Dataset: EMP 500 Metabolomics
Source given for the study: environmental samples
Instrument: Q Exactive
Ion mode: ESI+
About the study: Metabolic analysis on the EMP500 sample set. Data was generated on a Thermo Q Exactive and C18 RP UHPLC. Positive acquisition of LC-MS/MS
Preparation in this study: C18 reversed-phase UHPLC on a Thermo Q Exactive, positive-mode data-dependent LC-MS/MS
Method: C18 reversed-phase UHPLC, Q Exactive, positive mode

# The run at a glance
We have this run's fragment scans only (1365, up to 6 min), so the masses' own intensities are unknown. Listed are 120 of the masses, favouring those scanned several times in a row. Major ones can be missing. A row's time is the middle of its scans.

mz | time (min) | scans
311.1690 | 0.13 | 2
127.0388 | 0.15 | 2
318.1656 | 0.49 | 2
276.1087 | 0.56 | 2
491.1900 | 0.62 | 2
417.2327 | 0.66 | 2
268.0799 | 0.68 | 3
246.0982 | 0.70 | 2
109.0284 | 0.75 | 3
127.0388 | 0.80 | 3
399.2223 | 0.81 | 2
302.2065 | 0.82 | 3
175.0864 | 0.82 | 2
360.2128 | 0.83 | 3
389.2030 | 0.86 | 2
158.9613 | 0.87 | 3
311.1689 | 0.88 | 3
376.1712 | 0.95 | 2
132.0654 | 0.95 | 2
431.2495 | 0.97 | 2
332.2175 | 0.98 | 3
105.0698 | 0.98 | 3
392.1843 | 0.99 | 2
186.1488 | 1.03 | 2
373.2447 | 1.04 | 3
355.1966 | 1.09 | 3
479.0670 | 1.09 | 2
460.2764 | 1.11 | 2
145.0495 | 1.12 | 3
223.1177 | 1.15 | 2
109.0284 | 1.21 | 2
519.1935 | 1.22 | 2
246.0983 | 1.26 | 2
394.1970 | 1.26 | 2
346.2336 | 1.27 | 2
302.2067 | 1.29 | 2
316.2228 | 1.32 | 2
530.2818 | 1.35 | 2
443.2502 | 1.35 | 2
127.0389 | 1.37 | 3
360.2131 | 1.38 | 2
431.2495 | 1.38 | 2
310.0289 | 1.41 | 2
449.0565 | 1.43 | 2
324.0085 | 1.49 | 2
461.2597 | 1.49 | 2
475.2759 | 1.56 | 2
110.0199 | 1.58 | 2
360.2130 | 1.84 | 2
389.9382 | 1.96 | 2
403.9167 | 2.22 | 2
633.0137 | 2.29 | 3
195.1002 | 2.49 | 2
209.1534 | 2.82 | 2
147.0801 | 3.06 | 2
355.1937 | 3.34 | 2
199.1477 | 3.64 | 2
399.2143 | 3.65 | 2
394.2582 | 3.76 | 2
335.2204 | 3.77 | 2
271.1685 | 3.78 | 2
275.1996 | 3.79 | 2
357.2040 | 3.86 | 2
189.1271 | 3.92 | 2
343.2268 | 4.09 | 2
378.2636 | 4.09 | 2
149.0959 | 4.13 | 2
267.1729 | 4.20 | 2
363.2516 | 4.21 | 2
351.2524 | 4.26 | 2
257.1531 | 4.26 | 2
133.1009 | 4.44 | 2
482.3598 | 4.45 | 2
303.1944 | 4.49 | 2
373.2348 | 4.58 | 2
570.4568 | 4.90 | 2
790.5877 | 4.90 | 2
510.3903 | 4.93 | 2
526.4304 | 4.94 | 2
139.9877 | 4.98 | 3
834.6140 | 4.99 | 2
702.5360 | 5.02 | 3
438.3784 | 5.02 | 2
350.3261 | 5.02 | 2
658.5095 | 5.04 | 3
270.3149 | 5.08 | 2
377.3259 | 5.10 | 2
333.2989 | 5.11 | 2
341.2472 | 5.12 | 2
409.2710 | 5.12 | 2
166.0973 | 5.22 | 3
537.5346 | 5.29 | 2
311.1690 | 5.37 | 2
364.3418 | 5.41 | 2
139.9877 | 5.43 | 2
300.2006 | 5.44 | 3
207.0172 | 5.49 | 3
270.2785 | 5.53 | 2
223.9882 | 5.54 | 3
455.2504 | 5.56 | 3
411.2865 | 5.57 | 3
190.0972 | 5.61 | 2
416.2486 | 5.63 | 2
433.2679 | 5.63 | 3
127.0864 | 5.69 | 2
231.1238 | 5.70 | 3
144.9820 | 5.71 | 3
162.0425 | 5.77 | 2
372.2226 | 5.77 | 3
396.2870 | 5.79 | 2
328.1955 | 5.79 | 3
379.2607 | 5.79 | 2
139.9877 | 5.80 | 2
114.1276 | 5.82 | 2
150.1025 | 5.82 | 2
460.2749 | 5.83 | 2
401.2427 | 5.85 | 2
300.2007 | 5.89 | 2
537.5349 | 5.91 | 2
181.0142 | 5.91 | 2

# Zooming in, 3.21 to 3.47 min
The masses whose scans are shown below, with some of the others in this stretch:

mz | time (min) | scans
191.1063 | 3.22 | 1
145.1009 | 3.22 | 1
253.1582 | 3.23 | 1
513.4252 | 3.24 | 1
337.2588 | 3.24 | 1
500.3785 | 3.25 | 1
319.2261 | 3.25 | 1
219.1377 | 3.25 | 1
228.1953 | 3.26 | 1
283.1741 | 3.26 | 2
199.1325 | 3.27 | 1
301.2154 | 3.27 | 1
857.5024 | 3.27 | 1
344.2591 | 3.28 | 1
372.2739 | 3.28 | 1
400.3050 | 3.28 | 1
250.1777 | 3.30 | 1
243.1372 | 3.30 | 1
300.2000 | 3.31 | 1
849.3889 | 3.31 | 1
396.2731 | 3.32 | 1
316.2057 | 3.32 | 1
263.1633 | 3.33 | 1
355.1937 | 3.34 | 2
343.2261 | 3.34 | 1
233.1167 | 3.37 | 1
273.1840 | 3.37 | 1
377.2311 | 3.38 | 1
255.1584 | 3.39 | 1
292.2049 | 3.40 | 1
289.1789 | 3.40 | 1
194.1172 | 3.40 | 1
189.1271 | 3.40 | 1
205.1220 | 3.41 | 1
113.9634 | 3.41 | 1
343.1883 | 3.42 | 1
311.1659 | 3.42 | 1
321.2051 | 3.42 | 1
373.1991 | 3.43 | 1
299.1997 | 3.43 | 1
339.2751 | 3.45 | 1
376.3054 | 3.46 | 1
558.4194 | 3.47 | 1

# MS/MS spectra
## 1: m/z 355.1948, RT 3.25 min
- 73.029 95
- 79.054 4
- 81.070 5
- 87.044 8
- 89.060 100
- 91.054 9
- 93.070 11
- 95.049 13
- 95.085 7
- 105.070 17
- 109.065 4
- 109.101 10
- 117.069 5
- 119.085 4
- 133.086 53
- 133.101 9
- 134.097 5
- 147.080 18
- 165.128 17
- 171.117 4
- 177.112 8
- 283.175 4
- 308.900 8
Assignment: C15H31O9+; most likely C15H30O9 as [M+H]+. No structure assigned. Likely class: Carboxylic acids and derivatives.
Peak assignments:
- 73.029 C3H5O2+
- 79.054 C6H7+
- 81.070 C6H9+
- 87.044 C4H7O2+
- 89.060 C4H9O2+
- 91.054 C7H7+
- 93.070 C7H9+
- 95.049 C6H7O+
- 95.085 C7H11+
- 105.070 C8H9+
- 109.065 C7H9O+
- 109.101 C8H13+
- 117.069 C9H9+
- 119.085 C9H11+
- 133.086 C6H13O3+
- 133.101 C10H13+
- 147.080 C10H11O+
- 165.128 C11H17O+
- 171.117 C13H15+
- 177.112 C8H17O4+
- 283.175 C12H27O7+ loss of C3H4O2
Possible structures for C15H30O9 [M+H]+ (probability):
- O=COCCOCCOCCOCCOCCOCCOCCO (in silico) (0.22)
- something else (0.78)

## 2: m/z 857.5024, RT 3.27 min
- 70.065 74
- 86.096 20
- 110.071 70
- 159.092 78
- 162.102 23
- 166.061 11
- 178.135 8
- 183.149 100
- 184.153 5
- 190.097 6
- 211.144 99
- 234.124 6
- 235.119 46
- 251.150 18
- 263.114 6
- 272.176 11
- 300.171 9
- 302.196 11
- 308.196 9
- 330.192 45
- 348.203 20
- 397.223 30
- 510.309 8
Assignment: Fragments with one fitting formula: 159.092 C10H11N2+, 86.096 C5H12N+, 70.065 C4H8N+.

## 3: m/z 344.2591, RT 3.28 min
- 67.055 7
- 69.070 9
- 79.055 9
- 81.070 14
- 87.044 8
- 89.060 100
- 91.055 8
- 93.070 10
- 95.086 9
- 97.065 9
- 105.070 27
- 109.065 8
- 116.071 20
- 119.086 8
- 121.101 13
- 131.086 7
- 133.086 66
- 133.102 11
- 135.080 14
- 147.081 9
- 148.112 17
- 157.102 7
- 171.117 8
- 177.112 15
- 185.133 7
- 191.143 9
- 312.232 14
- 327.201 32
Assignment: Fragments with one fitting formula: 171.117 C13H15+, 148.112 C10H14N+, 133.102 C10H13+, 131.086 C10H11+, 121.101 C9H13+, 119.086 C9H11+, 116.071 C5H10NO2+, 109.065 C7H9O+, 105.070 C8H9+, 97.065 C6H9O+, 95.086 C7H11+, 93.070 C7H9+, 91.055 C7H7+, 89.060 C4H9O2+, 87.044 C4H7O2+, 81.070 C6H9+, 79.055 C6H7+, 69.070 C5H9+, 67.055 C5H7+.

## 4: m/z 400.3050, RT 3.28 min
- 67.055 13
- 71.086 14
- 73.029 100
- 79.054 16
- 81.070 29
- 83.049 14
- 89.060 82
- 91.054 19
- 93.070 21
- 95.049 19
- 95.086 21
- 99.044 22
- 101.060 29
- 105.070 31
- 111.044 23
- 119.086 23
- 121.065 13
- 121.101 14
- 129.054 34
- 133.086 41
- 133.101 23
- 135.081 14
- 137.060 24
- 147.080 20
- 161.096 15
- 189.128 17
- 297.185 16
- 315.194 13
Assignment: C22H42NO5+; most likely C22H38O5 as [M+NH4]+. No structure assigned.
Peak assignments:
- 67.055 C5H7+
- 71.086 C5H11+
- 73.029 C3H5O2+
- 79.054 C6H7+
- 81.070 C6H9+
- 83.049 C5H7O+
- 91.054 C7H7+
- 93.070 C7H9+
- 95.049 C6H7O+
- 95.086 C7H11+
- 99.044 C5H7O2+
- 101.060 C5H9O2+
- 105.070 C8H9+
- 111.044 C6H7O2+
- 119.086 C9H11+
- 121.065 C8H9O+
- 121.101 C9H13+
- 129.054 C6H9O3+
- 133.101 C10H13+
- 135.081 C9H11O+
- 137.060 C8H9O2+
- 147.080 C10H11O+
- 161.096 C11H13O+
- 189.128 C13H17O+

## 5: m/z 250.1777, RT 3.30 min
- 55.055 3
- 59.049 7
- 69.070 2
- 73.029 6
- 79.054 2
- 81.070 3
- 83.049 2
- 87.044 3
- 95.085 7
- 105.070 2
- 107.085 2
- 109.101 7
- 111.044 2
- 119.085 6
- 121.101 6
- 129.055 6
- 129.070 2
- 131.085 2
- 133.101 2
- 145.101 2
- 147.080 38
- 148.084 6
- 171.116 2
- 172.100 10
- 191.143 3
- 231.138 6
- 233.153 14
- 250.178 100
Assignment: Ion formula C13H25NNaO2+; adduct and structure open. This ion alone may not settle the call.

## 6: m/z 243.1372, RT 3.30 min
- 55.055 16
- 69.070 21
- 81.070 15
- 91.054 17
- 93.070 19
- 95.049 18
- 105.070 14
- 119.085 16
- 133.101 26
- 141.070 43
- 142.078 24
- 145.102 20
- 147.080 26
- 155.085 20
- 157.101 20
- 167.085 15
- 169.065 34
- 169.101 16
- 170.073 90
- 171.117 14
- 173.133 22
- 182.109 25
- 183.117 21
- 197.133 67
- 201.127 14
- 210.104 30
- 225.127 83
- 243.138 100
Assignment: Ion formula C16H19O2+; adduct and structure open.
Peak assignments:
- 55.055 C4H7+
- 69.070 C5H9+
- 81.070 C6H9+
- 91.054 C7H7+
- 93.070 C7H9+
- 95.049 C6H7O+
- 105.070 C8H9+
- 119.085 C9H11+
- 133.101 C10H13+
- 141.070 C11H9+
- 142.078 C11H10+•
- 145.102 C11H13+ loss of C5H6O2
- 147.080 C10H11O+ loss of C6H8O
- 155.085 C12H11+ loss of C4H8O2
- 157.101 C12H13+ loss of C4H6O2
- 167.085 C13H11+ loss of C3H8O2
- 169.065 C12H9O+ loss of C4H10O
- 169.101 C13H13+ loss of C3H6O2
- 170.073 C12H10O+•
- 171.117 C13H15+ loss of C3H4O2
- 173.133 C13H17+ loss of C3H2O2
- 182.109 C14H14+•
- 183.117 C14H15+ loss of C2H4O2
- 197.133 C15H17+ loss of CH2O2
- 201.127 C14H17O+ loss of C2H2O
- 210.104 C15H14O+•
- 225.127 C16H17O+ loss of H2O
- 243.138 C16H19O2+ precursor

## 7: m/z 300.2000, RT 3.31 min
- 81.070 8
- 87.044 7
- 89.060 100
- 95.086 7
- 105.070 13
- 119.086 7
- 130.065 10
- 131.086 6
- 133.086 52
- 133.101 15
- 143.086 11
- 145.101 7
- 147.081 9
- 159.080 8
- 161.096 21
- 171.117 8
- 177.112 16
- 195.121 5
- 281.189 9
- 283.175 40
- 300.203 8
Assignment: Ion formula probably C12H30NO7+.
Peak assignments:
- 81.070 C6H9+
- 87.044 C4H7O2+
- 89.060 C4H9O2+
- 95.086 C7H11+
- 105.070 C8H9+
- 119.086 C9H11+
- 130.065 C9H8N+
- 131.086 C10H11+
- 133.086 C6H13O3+
- 133.101 C10H13+
- 143.086 C11H11+
- 145.101 C11H13+
- 147.081 C10H11O+
- 159.080 C11H11O+
- 161.096 C11H13O+
- 195.121 C8H19O5+
- 283.175 C12H27O7+ loss of NH3
- 300.203 C12H30NO7+ precursor

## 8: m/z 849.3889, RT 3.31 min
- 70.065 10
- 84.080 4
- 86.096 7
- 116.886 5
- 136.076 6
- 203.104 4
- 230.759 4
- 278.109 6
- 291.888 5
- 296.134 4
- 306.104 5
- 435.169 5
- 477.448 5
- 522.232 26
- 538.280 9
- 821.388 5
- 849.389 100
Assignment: Fragments with one fitting formula: 136.076 C8H10NO+, 86.096 C5H12N+, 84.080 C5H10N+, 70.065 C4H8N+.

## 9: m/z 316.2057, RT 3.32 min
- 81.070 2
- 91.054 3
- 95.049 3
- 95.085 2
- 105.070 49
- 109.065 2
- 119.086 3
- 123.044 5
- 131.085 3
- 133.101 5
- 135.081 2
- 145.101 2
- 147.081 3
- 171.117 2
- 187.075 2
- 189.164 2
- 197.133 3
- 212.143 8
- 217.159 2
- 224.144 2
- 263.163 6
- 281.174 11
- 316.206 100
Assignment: C23H26N+; most likely C23H25N as [M+H]+. No structure assigned.
Peak assignments:
- 81.070 C6H9+
- 91.054 C7H7+
- 95.085 C7H11+
- 105.070 C8H9+
- 119.086 C9H11+
- 131.085 C10H11+
- 133.101 C10H13+
- 145.101 C11H13+
- 171.117 C13H15+
- 189.164 C14H21+
- 197.133 C15H17+
- 212.143 C15H18N+
- 224.144 C16H18N+ loss of C7H8
- 316.206 C23H26N+ precursor

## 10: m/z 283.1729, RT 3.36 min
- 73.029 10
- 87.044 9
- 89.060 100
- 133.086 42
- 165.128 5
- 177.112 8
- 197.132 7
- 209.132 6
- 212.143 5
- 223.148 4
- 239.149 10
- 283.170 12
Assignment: Tentative: Hexaethylene glycol (C12H26O7, [M+H]+), OCCOCCOCCOCCOCCOCCO, or a close isomer.
Peak assignments:
- 87.044 C4H7O2+
- 89.060 C4H9O2+
- 133.086 C6H13O3+
- 177.112 C8H17O4+
- 239.149 C10H23O6+ loss of C2H4O

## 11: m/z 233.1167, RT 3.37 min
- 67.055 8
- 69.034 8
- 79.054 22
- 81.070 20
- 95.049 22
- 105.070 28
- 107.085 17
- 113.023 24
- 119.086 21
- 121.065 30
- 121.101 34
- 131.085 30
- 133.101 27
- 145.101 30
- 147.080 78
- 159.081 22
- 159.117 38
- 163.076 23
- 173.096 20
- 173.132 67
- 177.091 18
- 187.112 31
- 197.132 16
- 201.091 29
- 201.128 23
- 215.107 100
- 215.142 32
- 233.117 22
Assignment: Ion formula C14H17O3+; adduct and structure open.
Peak assignments:
- 67.055 C5H7+
- 69.034 C4H5O+
- 79.054 C6H7+
- 81.070 C6H9+
- 95.049 C6H7O+
- 105.070 C8H9+
- 107.085 C8H11+
- 113.023 C5H5O3+
- 119.086 C9H11+
- 121.065 C8H9O+
- 121.101 C9H13+
- 131.085 C10H11+
- 133.101 C10H13+
- 145.101 C11H13+ loss of C3H4O3
- 147.080 C10H11O+ loss of C4H6O2
- 159.081 C11H11O+ loss of C3H6O2
- 159.117 C12H15+ loss of C2H2O3
- 163.076 C10H11O2+ loss of C4H6O
- 173.096 C12H13O+ loss of C2H4O2
- 177.091 C11H13O2+ loss of C3H4O
- 187.112 C13H15O+ loss of CH2O2
- 201.091 C13H13O2+ loss of CH4O
- 215.107 C14H15O2+ loss of H2O
- 233.117 C14H17O3+ precursor

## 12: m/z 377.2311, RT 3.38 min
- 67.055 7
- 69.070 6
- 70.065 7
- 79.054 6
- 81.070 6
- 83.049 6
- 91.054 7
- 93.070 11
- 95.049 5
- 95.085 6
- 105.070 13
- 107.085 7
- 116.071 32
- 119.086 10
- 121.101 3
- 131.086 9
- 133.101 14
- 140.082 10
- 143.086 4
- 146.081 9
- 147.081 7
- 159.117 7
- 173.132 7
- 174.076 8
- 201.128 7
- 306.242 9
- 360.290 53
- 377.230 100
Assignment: Fragments with one fitting formula: 173.132 C13H17+, 159.117 C12H15+, 146.081 C6H12NO3+, 143.086 C11H11+, 133.101 C10H13+, 131.086 C10H11+, 121.101 C9H13+, 119.086 C9H11+, 116.071 C5H10NO2+, 107.085 C8H11+, 105.070 C8H9+, 95.085 C7H11+, 93.070 C7H9+, 91.054 C7H7+, 83.049 C5H7O+, 81.070 C6H9+, 79.054 C6H7+, 70.065 C4H8N+, 69.070 C5H9+, 67.055 C5H7+.

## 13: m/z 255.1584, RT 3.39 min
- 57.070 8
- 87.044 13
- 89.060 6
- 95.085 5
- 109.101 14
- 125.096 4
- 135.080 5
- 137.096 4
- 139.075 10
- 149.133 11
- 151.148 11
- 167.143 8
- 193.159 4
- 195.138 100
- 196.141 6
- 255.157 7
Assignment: C14H23O4+; most likely C14H22O4 as [M+H]+. No structure assigned.
Peak assignments:
- 57.070 C4H9+
- 87.044 C4H7O2+
- 95.085 C7H11+
- 109.101 C8H13+
- 125.096 C8H13O+
- 135.080 C9H11O+
- 137.096 C9H13O+
- 139.075 C8H11O2+
- 149.133 C11H17+
- 151.148 C11H19+
- 167.143 C11H19O+ loss of C3H4O3
- 193.159 C13H21O+ loss of CH2O3
- 195.138 C12H19O2+ loss of C2H4O2
- 255.157 C14H23O4+ precursor

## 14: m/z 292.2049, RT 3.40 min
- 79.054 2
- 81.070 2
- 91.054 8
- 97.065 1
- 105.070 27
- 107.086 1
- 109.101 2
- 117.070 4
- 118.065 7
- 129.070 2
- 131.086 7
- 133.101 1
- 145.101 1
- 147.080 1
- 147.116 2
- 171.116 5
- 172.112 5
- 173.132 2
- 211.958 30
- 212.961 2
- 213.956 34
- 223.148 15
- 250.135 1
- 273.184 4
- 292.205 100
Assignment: Fragments with one fitting formula: 173.132 C13H17+, 172.112 C12H14N+, 171.116 C13H15+, 147.116 C11H15+, 131.086 C10H11+, 129.070 C10H9+, 118.065 C8H8N+, 117.070 C9H9+, 109.101 C8H13+, 105.070 C8H9+, 91.054 C7H7+, 81.070 C6H9+.

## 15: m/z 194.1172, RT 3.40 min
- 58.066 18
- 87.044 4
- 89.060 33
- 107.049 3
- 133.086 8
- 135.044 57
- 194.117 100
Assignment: Ion formula C11H16NO2+; adduct and structure open.
Peak assignments:
- 58.066 C3H8N+
- 87.044 C4H7O2+
- 107.049 C7H7O+ loss of C4H9NO
- 135.044 C8H7O2+ loss of C3H9N
- 194.117 C11H16NO2+ precursor
Possible structures for C11H16NO2 [M]+ (probability):
- (4-carboxyphenyl)methyl-trimethylazanium, C[N+](C)(C)Cc1ccc(C(=O)O)cc1 (0.15)
- something else (0.85)

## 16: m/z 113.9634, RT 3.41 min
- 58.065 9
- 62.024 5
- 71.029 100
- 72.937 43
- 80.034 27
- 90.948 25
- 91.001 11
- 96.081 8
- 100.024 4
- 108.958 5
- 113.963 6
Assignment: Not annotated.

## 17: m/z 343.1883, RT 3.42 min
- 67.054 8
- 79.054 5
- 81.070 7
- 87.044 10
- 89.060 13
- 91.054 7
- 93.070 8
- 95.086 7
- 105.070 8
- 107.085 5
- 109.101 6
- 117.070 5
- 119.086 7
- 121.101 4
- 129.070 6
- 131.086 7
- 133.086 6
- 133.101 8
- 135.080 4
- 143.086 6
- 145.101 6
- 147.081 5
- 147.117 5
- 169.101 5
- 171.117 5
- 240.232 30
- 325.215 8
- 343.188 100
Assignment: C19H28NaO4+; most likely C19H28O4 as [M+Na]+. No structure assigned. This ion alone may not settle the call.
Peak assignments:
- 67.054 C5H7+
- 79.054 C6H7+
- 81.070 C6H9+
- 87.044 C4H7O2+
- 91.054 C7H7+
- 93.070 C7H9+
- 95.086 C7H11+
- 105.070 C8H9+
- 107.085 C8H11+
- 109.101 C8H13+
- 117.070 C9H9+
- 119.086 C9H11+
- 121.101 C9H13+
- 129.070 C10H9+
- 131.086 C10H11+
- 133.101 C10H13+
- 135.080 C9H11O+
- 143.086 C11H11+
- 145.101 C11H13+
- 147.081 C10H11O+
- 147.117 C11H15+
- 169.101 C13H13+
- 171.117 C13H15+
- 343.188 C19H28NaO4+ precursor

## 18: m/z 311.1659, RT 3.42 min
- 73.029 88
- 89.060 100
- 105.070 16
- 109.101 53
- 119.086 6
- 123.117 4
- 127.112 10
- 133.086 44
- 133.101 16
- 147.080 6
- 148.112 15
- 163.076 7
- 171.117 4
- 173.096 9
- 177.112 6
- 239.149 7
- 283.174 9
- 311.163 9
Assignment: Fragments with one fitting formula: 133.101 C10H13+, 127.112 C8H15O+, 119.086 C9H11+, 109.101 C8H13+, 105.070 C8H9+, 89.060 C4H9O2+, 73.029 C3H5O2+.

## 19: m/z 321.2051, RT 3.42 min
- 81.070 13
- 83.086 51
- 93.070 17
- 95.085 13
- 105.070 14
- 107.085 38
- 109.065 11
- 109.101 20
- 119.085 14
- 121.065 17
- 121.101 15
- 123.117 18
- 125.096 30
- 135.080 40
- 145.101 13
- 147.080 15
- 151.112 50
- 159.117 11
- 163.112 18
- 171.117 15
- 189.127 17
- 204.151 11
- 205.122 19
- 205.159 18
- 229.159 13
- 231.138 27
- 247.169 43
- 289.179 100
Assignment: Comes out with scan 17, and the two masses fit one molecule, C19H28O4, as [M+Na]+ there and [M+H]+ here. So this ion is probably C19H29O4+.
Peak assignments:
- 81.070 C6H9+
- 83.086 C6H11+
- 93.070 C7H9+
- 95.085 C7H11+
- 105.070 C8H9+
- 107.085 C8H11+
- 109.065 C7H9O+
- 109.101 C8H13+
- 119.085 C9H11+
- 121.065 C8H9O+
- 121.101 C9H13+
- 123.117 C9H15+
- 125.096 C8H13O+
- 135.080 C9H11O+
- 145.101 C11H13+
- 147.080 C10H11O+
- 151.112 C10H15O+
- 159.117 C12H15+
- 163.112 C11H15O+
- 171.117 C13H15+
- 189.127 C13H17O+
- 204.151 C14H20O+•
- 205.122 C13H17O2+
- 205.159 C14H21O+
- 229.159 C16H21O+ loss of C3H8O3
- 231.138 C15H19O2+ loss of C4H10O2
- 247.169 C16H23O2+ loss of C3H6O2
- 289.179 C18H25O3+ loss of CH4O
Possible structures for C19H28O4 [M+H]+ (probability):
- CCC1=CC(CC)(CC(C=CC(C)=O)CC)OC1=CC(=O)OC (0.42)
- CCCC1=C(C)C(O)(C=CC(C)=CC(=O)OC)C(C)(C)CC1=O (0.14)
- COC(=O)C1(C)CC(=O)C=C2C1CCC(C)C2(C)CCC(C)=O (0.14)
- COC(=O)C1(C)CCC(O)C(C)=C1C=CC(C)=CCCC(C)=O (0.04)
- something else (0.26)

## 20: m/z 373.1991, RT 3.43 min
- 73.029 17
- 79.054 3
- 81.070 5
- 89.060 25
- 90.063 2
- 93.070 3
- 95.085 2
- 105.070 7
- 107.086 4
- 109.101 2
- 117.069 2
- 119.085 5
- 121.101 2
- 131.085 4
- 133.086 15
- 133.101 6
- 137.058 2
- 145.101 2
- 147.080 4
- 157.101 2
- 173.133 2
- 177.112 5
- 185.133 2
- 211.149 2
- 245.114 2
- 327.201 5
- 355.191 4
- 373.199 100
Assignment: Ion formula probably C20H30NaO5+.
Peak assignments:
- 73.029 C3H5O2+
- 79.054 C6H7+
- 81.070 C6H9+
- 93.070 C7H9+
- 95.085 C7H11+
- 105.070 C8H9+
- 107.086 C8H11+
- 109.101 C8H13+
- 117.069 C9H9+
- 119.085 C9H11+
- 121.101 C9H13+
- 131.085 C10H11+
- 133.101 C10H13+
- 145.101 C11H13+
- 147.080 C10H11O+
- 157.101 C12H13+
- 173.133 C13H17+
- 185.133 C14H17+
- 211.149 C16H19+
- 245.114 C13H18NaO3+
- 373.199 C20H30NaO5+ precursor

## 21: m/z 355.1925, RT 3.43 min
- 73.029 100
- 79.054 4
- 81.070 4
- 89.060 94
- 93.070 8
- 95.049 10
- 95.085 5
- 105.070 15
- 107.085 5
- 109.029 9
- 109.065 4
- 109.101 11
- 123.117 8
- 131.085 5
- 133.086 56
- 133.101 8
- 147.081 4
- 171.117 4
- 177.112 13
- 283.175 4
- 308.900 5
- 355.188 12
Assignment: C15H31O9+; most likely C15H30O9 as [M+H]+. No structure assigned.
Peak assignments:
- 73.029 C3H5O2+
- 79.054 C6H7+
- 81.070 C6H9+
- 89.060 C4H9O2+
- 93.070 C7H9+
- 95.049 C6H7O+
- 95.085 C7H11+
- 105.070 C8H9+
- 107.085 C8H11+
- 109.029 C6H5O2+
- 109.065 C7H9O+
- 109.101 C8H13+
- 123.117 C9H15+
- 131.085 C10H11+
- 133.086 C6H13O3+
- 133.101 C10H13+
- 147.081 C10H11O+
- 171.117 C13H15+
- 177.112 C8H17O4+
- 283.175 C12H27O7+ loss of C3H4O2
Possible structures for C15H30O9 [M+H]+ (probability):
- O=COCCOCCOCCOCCOCCOCCOCCO (in silico) (0.13)
- O=C(O)CCOCCOCCOCCOCCOCCOCCO (0.07)
- something else (0.80)

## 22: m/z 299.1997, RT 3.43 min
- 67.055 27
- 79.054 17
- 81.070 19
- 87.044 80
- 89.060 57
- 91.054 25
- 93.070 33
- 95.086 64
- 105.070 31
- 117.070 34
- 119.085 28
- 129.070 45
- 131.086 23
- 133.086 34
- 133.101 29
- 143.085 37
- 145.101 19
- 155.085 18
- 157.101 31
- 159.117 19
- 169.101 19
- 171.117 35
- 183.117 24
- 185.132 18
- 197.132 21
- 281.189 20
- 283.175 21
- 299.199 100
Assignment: Ion formula C20H27O2+; adduct and structure open.
Peak assignments:
- 67.055 C5H7+
- 79.054 C6H7+
- 81.070 C6H9+
- 87.044 C4H7O2+
- 91.054 C7H7+
- 93.070 C7H9+
- 95.086 C7H11+
- 105.070 C8H9+
- 117.070 C9H9+
- 119.085 C9H11+
- 129.070 C10H9+
- 131.086 C10H11+
- 133.101 C10H13+
- 143.085 C11H11+
- 145.101 C11H13+
- 155.085 C12H11+
- 157.101 C12H13+
- 159.117 C12H15+
- 169.101 C13H13+
- 171.117 C13H15+
- 183.117 C14H15+
- 185.132 C14H17+
- 197.132 C15H17+
- 281.189 C20H25O+ loss of H2O
- 299.199 C20H27O2+ precursor

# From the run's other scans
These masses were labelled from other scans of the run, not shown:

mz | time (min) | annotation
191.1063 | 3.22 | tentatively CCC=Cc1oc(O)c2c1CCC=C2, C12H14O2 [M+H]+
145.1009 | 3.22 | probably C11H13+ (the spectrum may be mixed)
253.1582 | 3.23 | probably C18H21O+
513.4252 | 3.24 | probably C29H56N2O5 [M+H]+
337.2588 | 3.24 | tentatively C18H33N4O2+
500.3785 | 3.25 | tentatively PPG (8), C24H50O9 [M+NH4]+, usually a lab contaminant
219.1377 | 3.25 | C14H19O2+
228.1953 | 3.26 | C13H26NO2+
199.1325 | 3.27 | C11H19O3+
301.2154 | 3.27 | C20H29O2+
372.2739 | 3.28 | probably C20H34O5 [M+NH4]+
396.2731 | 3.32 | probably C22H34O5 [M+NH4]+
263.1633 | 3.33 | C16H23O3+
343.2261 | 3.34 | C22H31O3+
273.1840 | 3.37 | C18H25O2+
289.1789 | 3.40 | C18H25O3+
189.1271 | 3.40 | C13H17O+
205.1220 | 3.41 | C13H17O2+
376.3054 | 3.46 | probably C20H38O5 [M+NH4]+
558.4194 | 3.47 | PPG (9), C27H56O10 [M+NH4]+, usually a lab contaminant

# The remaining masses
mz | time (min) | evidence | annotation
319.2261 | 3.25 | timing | probably [M+H-2H2O]+ of the molecule that gives 372.2739 (C20H34O5)
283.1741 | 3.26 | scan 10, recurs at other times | tentatively Hexaethylene glycol or an isomer, C12H26O7 [M+H]+, usually a lab contaminant (perhaps background, or a peak's tail)
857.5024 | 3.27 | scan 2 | unlabelled
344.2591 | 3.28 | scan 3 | unlabelled
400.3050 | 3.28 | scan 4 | probably C22H38O5 [M+NH4]+
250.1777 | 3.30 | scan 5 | probably C13H25NNaO2+
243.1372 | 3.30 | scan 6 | C16H19O2+
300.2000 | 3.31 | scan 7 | tentatively C12H30NO7+
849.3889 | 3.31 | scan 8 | unlabelled
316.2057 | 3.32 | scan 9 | probably C23H25N [M+H]+
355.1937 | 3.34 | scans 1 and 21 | probably C15H30O9 [M+H]+
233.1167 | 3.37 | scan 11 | C14H17O3+
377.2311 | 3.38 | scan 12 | unlabelled
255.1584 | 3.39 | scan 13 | probably C14H22O4 [M+H]+
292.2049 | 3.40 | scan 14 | unlabelled
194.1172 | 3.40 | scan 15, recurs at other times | C11H16NO2+ (perhaps background, or a peak's tail)
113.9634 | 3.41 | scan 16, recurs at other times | unlabelled (perhaps background, or a peak's tail)
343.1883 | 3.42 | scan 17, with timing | probably [M+Na]+ of the molecule that gives 321.2051 (C19H28O4)
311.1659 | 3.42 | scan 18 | unlabelled
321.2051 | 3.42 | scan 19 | probably C19H28O4 [M+H]+
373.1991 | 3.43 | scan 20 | tentatively C20H30NaO5+
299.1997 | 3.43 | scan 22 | C20H27O2+
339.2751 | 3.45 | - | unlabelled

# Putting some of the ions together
- At 3.28 min, 2 masses probably come from one molecule, C20H34O5: 372.2739 [M+NH4]+ and 319.2261 [M+H-2H2O]+.
- At 3.42 min, 2 masses probably come from one molecule, C19H28O4: 321.2051 [M+H]+ and 343.1883 [M+Na]+.